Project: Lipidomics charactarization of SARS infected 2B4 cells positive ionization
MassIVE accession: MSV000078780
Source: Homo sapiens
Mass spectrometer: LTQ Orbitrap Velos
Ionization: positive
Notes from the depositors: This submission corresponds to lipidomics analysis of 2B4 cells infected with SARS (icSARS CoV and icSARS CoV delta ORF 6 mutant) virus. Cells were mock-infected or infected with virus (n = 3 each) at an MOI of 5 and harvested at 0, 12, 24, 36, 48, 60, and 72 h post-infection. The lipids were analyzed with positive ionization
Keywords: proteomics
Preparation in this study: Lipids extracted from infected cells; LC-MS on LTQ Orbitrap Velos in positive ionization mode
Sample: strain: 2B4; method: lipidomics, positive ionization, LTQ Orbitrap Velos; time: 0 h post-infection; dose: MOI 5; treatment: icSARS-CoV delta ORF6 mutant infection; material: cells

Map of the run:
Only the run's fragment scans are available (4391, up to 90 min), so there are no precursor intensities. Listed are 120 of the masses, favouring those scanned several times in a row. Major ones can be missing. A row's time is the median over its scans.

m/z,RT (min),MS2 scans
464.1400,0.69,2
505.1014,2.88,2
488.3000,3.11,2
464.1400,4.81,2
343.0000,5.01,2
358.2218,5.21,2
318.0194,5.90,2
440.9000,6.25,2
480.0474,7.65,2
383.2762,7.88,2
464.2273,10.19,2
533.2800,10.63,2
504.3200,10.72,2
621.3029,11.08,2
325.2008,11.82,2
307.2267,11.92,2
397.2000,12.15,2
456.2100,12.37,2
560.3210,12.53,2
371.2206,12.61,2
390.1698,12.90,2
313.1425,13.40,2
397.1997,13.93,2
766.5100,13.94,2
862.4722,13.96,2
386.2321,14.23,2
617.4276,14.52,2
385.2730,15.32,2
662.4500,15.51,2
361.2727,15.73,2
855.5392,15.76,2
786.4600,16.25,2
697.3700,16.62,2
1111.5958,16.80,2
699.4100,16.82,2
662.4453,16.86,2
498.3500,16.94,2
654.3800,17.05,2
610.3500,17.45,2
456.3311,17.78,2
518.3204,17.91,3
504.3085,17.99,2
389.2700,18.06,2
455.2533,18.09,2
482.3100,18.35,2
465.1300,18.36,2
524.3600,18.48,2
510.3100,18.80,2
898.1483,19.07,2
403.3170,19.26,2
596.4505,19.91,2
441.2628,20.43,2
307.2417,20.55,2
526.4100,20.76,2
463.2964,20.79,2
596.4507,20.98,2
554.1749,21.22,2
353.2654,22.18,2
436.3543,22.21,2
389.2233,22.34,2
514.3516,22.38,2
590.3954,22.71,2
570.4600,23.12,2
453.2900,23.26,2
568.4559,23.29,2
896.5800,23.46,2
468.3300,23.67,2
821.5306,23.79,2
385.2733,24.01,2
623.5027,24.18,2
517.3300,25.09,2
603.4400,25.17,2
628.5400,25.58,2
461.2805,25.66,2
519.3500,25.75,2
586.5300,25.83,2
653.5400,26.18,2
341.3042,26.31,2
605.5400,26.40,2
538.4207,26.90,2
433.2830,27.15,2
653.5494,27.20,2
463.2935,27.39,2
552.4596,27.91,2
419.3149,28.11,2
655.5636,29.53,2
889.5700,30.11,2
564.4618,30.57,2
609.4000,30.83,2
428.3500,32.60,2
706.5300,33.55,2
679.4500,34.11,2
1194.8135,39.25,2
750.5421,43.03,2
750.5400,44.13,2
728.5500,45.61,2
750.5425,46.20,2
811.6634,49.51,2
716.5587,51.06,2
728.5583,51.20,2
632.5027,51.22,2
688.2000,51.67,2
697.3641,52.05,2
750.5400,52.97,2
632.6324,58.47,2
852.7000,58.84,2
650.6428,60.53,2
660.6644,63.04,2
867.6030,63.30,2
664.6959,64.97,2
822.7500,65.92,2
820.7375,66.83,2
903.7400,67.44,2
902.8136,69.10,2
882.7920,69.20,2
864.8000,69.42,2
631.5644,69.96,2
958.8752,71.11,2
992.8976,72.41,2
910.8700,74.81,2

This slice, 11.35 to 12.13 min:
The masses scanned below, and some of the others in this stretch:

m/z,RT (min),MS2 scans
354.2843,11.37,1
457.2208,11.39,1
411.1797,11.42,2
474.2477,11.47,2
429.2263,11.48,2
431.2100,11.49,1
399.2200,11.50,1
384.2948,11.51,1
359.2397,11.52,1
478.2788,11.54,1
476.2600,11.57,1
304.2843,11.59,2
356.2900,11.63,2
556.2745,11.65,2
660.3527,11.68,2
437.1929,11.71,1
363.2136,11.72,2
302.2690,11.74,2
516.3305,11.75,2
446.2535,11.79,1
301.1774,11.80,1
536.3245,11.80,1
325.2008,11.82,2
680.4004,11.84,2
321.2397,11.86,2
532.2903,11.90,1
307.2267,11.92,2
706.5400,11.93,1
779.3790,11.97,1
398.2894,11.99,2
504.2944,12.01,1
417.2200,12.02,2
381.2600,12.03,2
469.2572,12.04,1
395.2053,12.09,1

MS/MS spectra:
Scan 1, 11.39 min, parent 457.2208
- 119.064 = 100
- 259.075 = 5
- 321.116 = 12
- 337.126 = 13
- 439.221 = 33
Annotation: Tentative composition C26H33O7+. This ion alone may not settle the call. Much of the strong signal is not assigned to this ion.

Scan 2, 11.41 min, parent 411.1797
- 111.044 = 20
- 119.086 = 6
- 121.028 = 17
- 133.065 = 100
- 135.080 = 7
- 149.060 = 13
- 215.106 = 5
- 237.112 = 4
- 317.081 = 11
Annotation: Candidate ion formulas, none certain: C24H27O6+, score 0.87. Assuming C24H27O6+: peaks explained: 237.112 C13H17O4+, 215.106 C14H15O2+, 149.060 C9H9O2+, 135.080 C9H11O+, 133.065 C9H9O+, 121.028 C7H5O2+, 119.086 C9H11+, 111.044 C6H7O2+.

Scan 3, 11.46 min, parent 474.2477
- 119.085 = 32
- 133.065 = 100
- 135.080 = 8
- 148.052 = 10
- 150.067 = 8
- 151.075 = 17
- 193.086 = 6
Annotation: Tentative composition C26H36NO7+. A better scan would help confirm this. (p = 0.74).
Fragment ions: 193.086: C11H13O3+; 151.075: C9H11O2+; 135.080: C9H11O+; 133.065: C9H9O+; 119.085: C9H11+

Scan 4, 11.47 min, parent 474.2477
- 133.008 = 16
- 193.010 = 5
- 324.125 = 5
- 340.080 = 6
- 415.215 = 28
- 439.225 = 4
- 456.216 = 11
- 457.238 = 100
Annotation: Tentative composition C26H36NO7+. A better scan would help confirm this. Much of the strong signal is not assigned to this ion.

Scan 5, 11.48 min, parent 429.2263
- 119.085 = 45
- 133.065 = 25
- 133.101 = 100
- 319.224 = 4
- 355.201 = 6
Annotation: Tentative composition C25H33O6+. A better scan would help confirm this. (p = 0.76).
Fragment ions: 133.101: C10H13+; 133.065: C9H9O+; 119.085: C9H11+

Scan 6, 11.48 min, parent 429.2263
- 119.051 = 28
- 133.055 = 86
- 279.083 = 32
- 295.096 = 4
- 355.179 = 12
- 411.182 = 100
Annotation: Tentative composition C25H33O6+. A better scan would help confirm this. Much of the strong signal is not assigned to this ion.

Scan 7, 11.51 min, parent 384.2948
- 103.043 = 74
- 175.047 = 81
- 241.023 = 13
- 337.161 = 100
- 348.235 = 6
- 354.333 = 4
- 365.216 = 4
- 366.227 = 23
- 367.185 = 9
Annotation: Composition C18H42NO7+; not identified further. A better scan would help confirm this. Much of the strong signal is not assigned to this ion.

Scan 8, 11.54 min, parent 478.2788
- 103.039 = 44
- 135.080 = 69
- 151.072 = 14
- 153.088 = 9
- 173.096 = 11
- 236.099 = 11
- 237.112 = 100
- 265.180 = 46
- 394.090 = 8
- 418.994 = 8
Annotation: C26H40NO7+; most likely C26H36O7 as [M+NH4]+. No structure assigned. (p = 0.99). Class: Benzene and substituted derivatives.
Candidates for C26H36O7 [M+NH4]+, with the chance of each: CCCCOCC(O)COc1ccc(C(C)(C)c2ccc(OCC(O)COC=O)cc2)cc1 (in silico): 0.16; CC(C)COCC(O)COc1ccc(C(C)(C)c2ccc(OCC(O)COC=O)cc2)cc1 (in silico): 0.05; none of these: 0.79
Fragment ions: 265.180: C16H25O3+; 237.112: C13H17O4+; 173.096: C12H13O+; 135.080: C9H11O+; 103.039: C4H7O3+

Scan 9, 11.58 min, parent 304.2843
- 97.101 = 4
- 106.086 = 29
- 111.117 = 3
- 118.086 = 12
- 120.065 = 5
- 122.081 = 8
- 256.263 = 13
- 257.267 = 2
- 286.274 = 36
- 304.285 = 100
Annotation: [M+H]+ of C17H37NO3; a weak lead is N,N-bis(2-hydroxyethyl)tridecan-1-amine oxide, CCCCCCCCCCCCC[N+]([O-])(CCO)CCO or something close to it. (p = 0.68).
Fragment ions: 304.285: precursor; 286.274: C17H36NO2+ (loss of H2O); 256.263: C16H34NO+ (loss of CH4O2); 122.081: C4H12NO3+ (loss of C13H26); 120.065: C4H10NO3+ (loss of C13H28); 118.086: C5H12NO2+ (loss of C12H26O); 111.117: C8H15+; 106.086: C4H12NO2+ (loss of C13H26O); 97.101: C7H13+

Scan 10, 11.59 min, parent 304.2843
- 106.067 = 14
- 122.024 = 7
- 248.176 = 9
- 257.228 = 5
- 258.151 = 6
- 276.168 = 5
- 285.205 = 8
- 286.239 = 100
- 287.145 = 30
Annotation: Composition C17H38NO3+; not identified further. A better scan would help confirm this. Much of the strong signal is not assigned to this ion.

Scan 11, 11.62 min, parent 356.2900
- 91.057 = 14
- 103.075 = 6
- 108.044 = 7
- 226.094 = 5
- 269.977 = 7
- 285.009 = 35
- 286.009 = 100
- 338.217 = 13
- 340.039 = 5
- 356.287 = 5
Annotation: Fragments with one fitting formula: 108.044 C6H6NO+, 103.075 C5H11O2+.

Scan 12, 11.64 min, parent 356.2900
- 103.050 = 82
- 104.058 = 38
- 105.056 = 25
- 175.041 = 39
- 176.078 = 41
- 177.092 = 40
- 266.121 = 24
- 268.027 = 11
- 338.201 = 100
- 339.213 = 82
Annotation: Fragments with one fitting formula: 103.050 C3H7N2O2+.

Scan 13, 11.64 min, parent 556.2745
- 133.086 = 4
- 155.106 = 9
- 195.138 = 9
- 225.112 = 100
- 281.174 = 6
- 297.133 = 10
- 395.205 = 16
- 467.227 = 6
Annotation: Tentative composition C27H42NO11+. (p = 0.53).
Fragment ions: 467.227: C24H35O9+ (loss of C3H7NO2); 395.205: C21H31O7+ (loss of C6H11NO4); 297.133: C15H21O6+; 281.174: C16H25O4+; 225.112: C12H17O4+; 195.138: C12H19O2+; 155.106: C9H15O2+; 133.086: C6H13O3+

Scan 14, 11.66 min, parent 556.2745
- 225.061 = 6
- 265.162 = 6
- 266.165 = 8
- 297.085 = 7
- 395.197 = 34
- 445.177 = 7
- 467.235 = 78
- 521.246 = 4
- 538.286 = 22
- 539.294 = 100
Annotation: Tentative composition C27H42NO11+. A better scan would help confirm this. Much of the strong signal is not assigned to this ion.

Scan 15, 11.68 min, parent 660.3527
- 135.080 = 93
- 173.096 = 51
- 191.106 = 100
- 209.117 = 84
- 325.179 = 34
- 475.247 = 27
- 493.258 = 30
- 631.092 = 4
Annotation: Likely CC(C)(c1ccc(OCC(O)CO)cc1)c1ccc(OCC(O)COc2ccc(C(C)(C)c3ccc(OCC4CO4)cc3)cc2)cc1 (C39H46O8, [M+NH4]+). (p = 0.77). Class: Benzene and substituted derivatives.
Candidates for C39H46O8 [M+NH4]+, with the chance of each: CC(C)(c1ccc(OCC(O)CO)cc1)c1ccc(OCC(O)COc2ccc(C(C)(C)c3ccc(OCC4CO4)cc3)cc2)cc1: 0.77; none of these: 0.23
Fragment ions: 493.258: C30H37O6+ (loss of C9H13NO2); 475.247: C30H35O5+ (loss of C9H15NO3); 325.179: C21H25O3+; 209.117: C12H17O3+ (piece *C(C)(C)c1ccc(OCC(O)CO)cc1); 191.106: C12H15O2+ (piece *C(C)(C)c1ccc(OCC2CO2)cc1); 173.096: C12H13O+; 135.080: C9H11O+

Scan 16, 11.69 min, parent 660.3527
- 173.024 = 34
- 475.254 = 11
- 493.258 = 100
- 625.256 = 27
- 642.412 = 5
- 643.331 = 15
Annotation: Likely CC(C)(c1ccc(OCC(O)CO)cc1)c1ccc(OCC(O)COc2ccc(C(C)(C)c3ccc(OCC4CO4)cc3)cc2)cc1 (C39H46O8, [M+NH4]+). (p = 0.72). Class: Benzene and substituted derivatives. A better scan would help confirm this.
Candidates for C39H46O8 [M+NH4]+, with the chance of each: CC(C)(c1ccc(OCC(O)CO)cc1)c1ccc(OCC(O)COc2ccc(C(C)(C)c3ccc(OCC4CO4)cc3)cc2)cc1: 0.72; none of these: 0.28
Fragment ions: 493.258: C30H37O6+ (loss of C9H13NO2); 475.254: C26H37NO7+•

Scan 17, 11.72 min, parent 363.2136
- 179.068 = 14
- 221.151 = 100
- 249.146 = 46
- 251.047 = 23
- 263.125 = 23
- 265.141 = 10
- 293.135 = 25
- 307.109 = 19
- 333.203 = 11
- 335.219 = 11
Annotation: Losses from the precursor: CO to 335.219, CH2O to 333.203.

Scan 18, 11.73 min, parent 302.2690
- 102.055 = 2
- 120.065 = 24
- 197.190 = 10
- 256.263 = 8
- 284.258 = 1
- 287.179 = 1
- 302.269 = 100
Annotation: [M+H]+ of C17H35NO3; a weak lead is CCCCCCCCCCCCCNC(C(=O)O)C(C)O or something close to it. (p = 0.68). Class: Carboxylic acids and derivatives.
Fragment ions: 302.269: precursor; 284.258: C17H34NO2+ (loss of H2O); 256.263: C16H34NO+ (loss of CH2O2); 197.190: C13H25O+ (loss of C4H11NO2); 120.065: C4H10NO3+ (loss of C13H26); 102.055: C4H8NO2+

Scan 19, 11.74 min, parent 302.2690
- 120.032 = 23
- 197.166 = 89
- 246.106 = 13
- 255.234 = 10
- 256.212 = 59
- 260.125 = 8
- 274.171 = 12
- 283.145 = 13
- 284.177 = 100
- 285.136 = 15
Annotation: Composition C17H36NO3+; not identified further. A better scan would help confirm this. Much of the strong signal is not assigned to this ion.

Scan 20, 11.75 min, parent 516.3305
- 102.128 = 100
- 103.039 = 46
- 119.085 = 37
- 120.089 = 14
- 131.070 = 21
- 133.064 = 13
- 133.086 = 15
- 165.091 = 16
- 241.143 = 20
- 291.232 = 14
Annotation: Candidate ion formulas, none certain: C30H46NO6+, score 0.77. Assuming C30H46NO6+: peaks explained: 291.232 C19H31O2+, 241.143 C13H21O4+, 165.091 C10H13O2+, 133.064 C9H9O+, 131.070 C6H11O3+, 119.085 C9H11+, 103.039 C4H7O3+, 102.128 C6H16N+.

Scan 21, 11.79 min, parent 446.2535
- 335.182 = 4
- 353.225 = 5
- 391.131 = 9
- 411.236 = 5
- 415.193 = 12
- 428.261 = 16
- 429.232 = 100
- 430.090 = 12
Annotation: Tentative composition C25H36NO6+. A better scan would help confirm this.

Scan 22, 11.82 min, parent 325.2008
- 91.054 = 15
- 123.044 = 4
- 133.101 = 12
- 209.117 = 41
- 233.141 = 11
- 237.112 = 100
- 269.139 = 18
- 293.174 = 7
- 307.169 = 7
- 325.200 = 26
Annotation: C18H29O5+; most likely C18H28O5 as [M+H]+. No structure assigned. A better scan would help confirm this. (p = 0.75).
Fragment ions: 325.200: precursor; 293.174: C17H25O4+ (loss of CH4O); 269.139: C14H21O5+ (loss of C4H8); 237.112: C13H17O4+ (loss of C5H12O); 209.117: C12H17O3+ (loss of C6H12O2); 133.101: C10H13+ (loss of C8H16O5); 123.044: C7H7O2+; 91.054: C7H7+

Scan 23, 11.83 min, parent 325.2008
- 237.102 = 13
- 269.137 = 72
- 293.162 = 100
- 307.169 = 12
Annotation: Tentative composition C18H29O5+. A better scan would help confirm this. Much of the strong signal is not assigned to this ion.

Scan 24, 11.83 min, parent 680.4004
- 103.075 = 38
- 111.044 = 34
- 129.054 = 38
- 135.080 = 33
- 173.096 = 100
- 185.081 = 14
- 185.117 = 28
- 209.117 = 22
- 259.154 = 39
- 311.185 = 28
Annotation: Fragments with one fitting formula: 135.080 C9H11O+, 129.054 C6H9O3+, 111.044 C6H7O2+, 103.075 C5H11O2+. Candidate ion formulas, none certain: C36H58NO11+, score 0.39.

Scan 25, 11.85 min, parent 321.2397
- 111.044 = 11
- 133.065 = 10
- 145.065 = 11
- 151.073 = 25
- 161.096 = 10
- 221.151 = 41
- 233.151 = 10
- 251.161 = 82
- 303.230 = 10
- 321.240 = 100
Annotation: Tentative composition C18H34NaO3+. The call may need more than this one scan. (p = 0.65).
Fragment ions: 321.240: precursor; 303.230: C18H32NaO2+ (loss of H2O); 251.161: C13H24NaO3+ (loss of C5H10); 233.151: C13H22NaO2+ (loss of C5H12O); 221.151: C12H22NaO2+ (loss of C6H12O); 151.073: C7H12NaO2+ (loss of C11H22O); 111.044: C6H7O2+

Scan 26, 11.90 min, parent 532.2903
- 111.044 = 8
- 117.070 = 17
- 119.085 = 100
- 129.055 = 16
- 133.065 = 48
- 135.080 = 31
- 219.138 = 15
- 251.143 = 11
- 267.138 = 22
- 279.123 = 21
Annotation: Candidate ion formulas, none certain: C29H42NO8+, score 0.79. Top candidate: [M+NH4]+ of C29H38O8. Assuming C29H42NO8+: assigned ions: 279.123 C15H19O5+, 267.138 C18H19O2+, 251.143 C18H19O+, 219.138 C14H19O2+, 135.080 C9H11O+, 133.065 C9H9O+, 129.055 C6H9O3+, 119.085 C9H11+, 117.070 C9H9+, 111.044 C6H7O2+.

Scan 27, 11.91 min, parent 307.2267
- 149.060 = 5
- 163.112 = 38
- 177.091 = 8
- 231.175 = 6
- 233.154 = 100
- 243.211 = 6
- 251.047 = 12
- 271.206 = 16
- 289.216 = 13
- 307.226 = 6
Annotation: Composition C19H31O3+; not identified further. (p = 1.00).
Fragment ions: 307.226: precursor; 289.216: C19H29O2+ (loss of H2O); 271.206: C19H27O+ (loss of 2 H2O); 243.211: C18H27+ (loss of CH2O2 + H2O); 233.154: C15H21O2+ (loss of C4H10O); 231.175: C16H23O+ (loss of C3H8O2); 177.091: C11H13O2+ (loss of C8H18O); 163.112: C11H15O+ (loss of C8H16O2); 149.060: C9H9O2+ (loss of C10H22O)

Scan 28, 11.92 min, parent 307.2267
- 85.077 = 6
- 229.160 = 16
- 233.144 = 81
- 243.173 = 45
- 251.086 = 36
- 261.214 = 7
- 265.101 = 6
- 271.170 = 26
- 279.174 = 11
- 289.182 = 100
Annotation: Composition C19H31O3+; not identified further. A better scan would help confirm this. Much of the strong signal is not assigned to this ion.

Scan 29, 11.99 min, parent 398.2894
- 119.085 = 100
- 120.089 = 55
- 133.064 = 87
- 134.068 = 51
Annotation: Tentative composition C22H40NO5+. A better scan would help confirm this. (p = 0.79).
Fragment ions: 133.064: C9H9O+; 119.085: C9H11+

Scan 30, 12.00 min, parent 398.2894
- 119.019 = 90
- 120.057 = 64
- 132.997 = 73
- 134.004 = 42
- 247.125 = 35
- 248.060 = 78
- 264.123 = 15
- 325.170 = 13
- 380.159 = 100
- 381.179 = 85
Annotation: Tentative composition C22H40NO5+. A better scan would help confirm this. Much of the strong signal is not assigned to this ion.

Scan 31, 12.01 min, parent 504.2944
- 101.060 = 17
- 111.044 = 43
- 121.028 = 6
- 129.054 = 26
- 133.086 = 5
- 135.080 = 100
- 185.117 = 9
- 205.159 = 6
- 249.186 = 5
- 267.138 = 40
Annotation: Candidate ion formulas, none certain: C28H42NO7+, score 0.80. Assuming C28H42NO7+: assigned product ions: 267.138 C18H19O2+, 249.186 C16H25O2+, 205.159 C14H21O+, 185.117 C10H17O3+, 135.080 C9H11O+, 129.054 C6H9O3+, 121.028 C7H5O2+, 111.044 C6H7O2+, 101.060 C5H9O2+.

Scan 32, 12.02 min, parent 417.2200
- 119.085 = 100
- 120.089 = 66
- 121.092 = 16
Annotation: Fragments with one fitting formula: 119.085 C9H11+. Candidate ion formulas, none certain: C23H33N2O3S+, score 0.49.

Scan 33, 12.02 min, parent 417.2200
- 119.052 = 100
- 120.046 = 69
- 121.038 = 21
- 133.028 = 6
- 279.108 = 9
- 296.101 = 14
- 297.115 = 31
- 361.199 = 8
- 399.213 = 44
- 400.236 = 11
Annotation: Tentative composition C23H33N2O3S+. Much of the strong signal is not assigned to this ion.

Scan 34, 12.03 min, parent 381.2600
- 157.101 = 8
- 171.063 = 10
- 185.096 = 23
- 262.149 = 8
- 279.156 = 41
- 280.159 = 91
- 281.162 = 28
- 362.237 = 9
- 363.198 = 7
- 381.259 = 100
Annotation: Tentative composition C20H38NaO5+. This ion alone may not settle the call.

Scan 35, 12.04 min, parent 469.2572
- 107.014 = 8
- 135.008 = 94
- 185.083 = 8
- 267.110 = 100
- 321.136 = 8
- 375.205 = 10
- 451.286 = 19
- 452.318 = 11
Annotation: Tentative composition C28H37O6+. A better scan would help confirm this. Much of the strong signal is not assigned to this ion.

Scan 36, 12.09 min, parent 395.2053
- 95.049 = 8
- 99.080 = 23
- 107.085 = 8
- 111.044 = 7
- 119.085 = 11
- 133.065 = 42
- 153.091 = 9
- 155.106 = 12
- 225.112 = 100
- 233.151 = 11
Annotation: Candidate ion formulas, none certain: C21H31O7+, score 0.53. Top candidate: [M+H]+ of C21H30O7. Assuming C21H31O7+: fragment formulas: 225.112 C12H17O4+, 155.106 C9H15O2+, 153.091 C9H13O2+, 133.065 C9H9O+, 119.085 C9H11+, 111.044 C6H7O2+, 107.085 C8H11+, 99.080 C6H11O+, 95.049 C6H7O+.

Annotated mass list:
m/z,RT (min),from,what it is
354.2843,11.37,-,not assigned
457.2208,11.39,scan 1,tentatively C26H33O7+ (the spectrum may be mixed)
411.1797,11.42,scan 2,not assigned
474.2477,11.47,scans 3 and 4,tentatively C26H36NO7+
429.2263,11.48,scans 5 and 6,tentatively C25H33O6+
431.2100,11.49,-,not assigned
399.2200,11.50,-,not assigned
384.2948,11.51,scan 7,probably C18H42NO7+ (the spectrum may be mixed)
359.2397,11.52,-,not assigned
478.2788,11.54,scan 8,probably C26H36O7 [M+NH4]+
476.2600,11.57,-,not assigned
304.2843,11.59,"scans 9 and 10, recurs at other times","tentatively N,N-bis(2-hydroxyethyl)tridecan-1-amine oxide or an isomer, C17H37NO3 [M+H]+, usually a lab contaminant (perhaps background, or a peak's tail)"
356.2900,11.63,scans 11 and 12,not assigned
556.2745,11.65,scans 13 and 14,tentatively C27H42NO11+
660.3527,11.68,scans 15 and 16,"likely CC(C)(c1ccc(OCC(O)CO)cc1)c1ccc(OCC(O)COc2ccc(C(C)(C)c3ccc(OCC4CO4)cc3)cc2)cc1, C39H46O8 [M+NH4]+, usually a lab contaminant"
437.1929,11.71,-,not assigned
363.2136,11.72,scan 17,not assigned
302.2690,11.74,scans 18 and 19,"tentatively CCCCCCCCCCCCCNC(C(=O)O)C(C)O or an isomer, C17H35NO3 [M+H]+"
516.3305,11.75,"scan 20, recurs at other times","not assigned (perhaps background, or a peak's tail)"
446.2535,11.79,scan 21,tentatively C25H36NO6+
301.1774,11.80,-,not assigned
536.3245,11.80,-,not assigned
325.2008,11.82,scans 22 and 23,probably C18H28O5 [M+H]+
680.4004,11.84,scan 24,not assigned
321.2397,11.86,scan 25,tentatively C18H34NaO3+
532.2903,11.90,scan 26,not assigned
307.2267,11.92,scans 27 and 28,C19H31O3+
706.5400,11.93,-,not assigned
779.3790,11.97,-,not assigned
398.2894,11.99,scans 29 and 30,tentatively C22H40NO5+
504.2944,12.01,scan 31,not assigned
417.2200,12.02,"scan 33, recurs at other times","tentatively C23H33N2O3S+ (the spectrum may be mixed) (perhaps background, or a peak's tail)"
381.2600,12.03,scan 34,tentatively C20H38NaO5+
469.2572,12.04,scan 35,tentatively C28H37O6+ (the spectrum may be mixed)
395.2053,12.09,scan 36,not assigned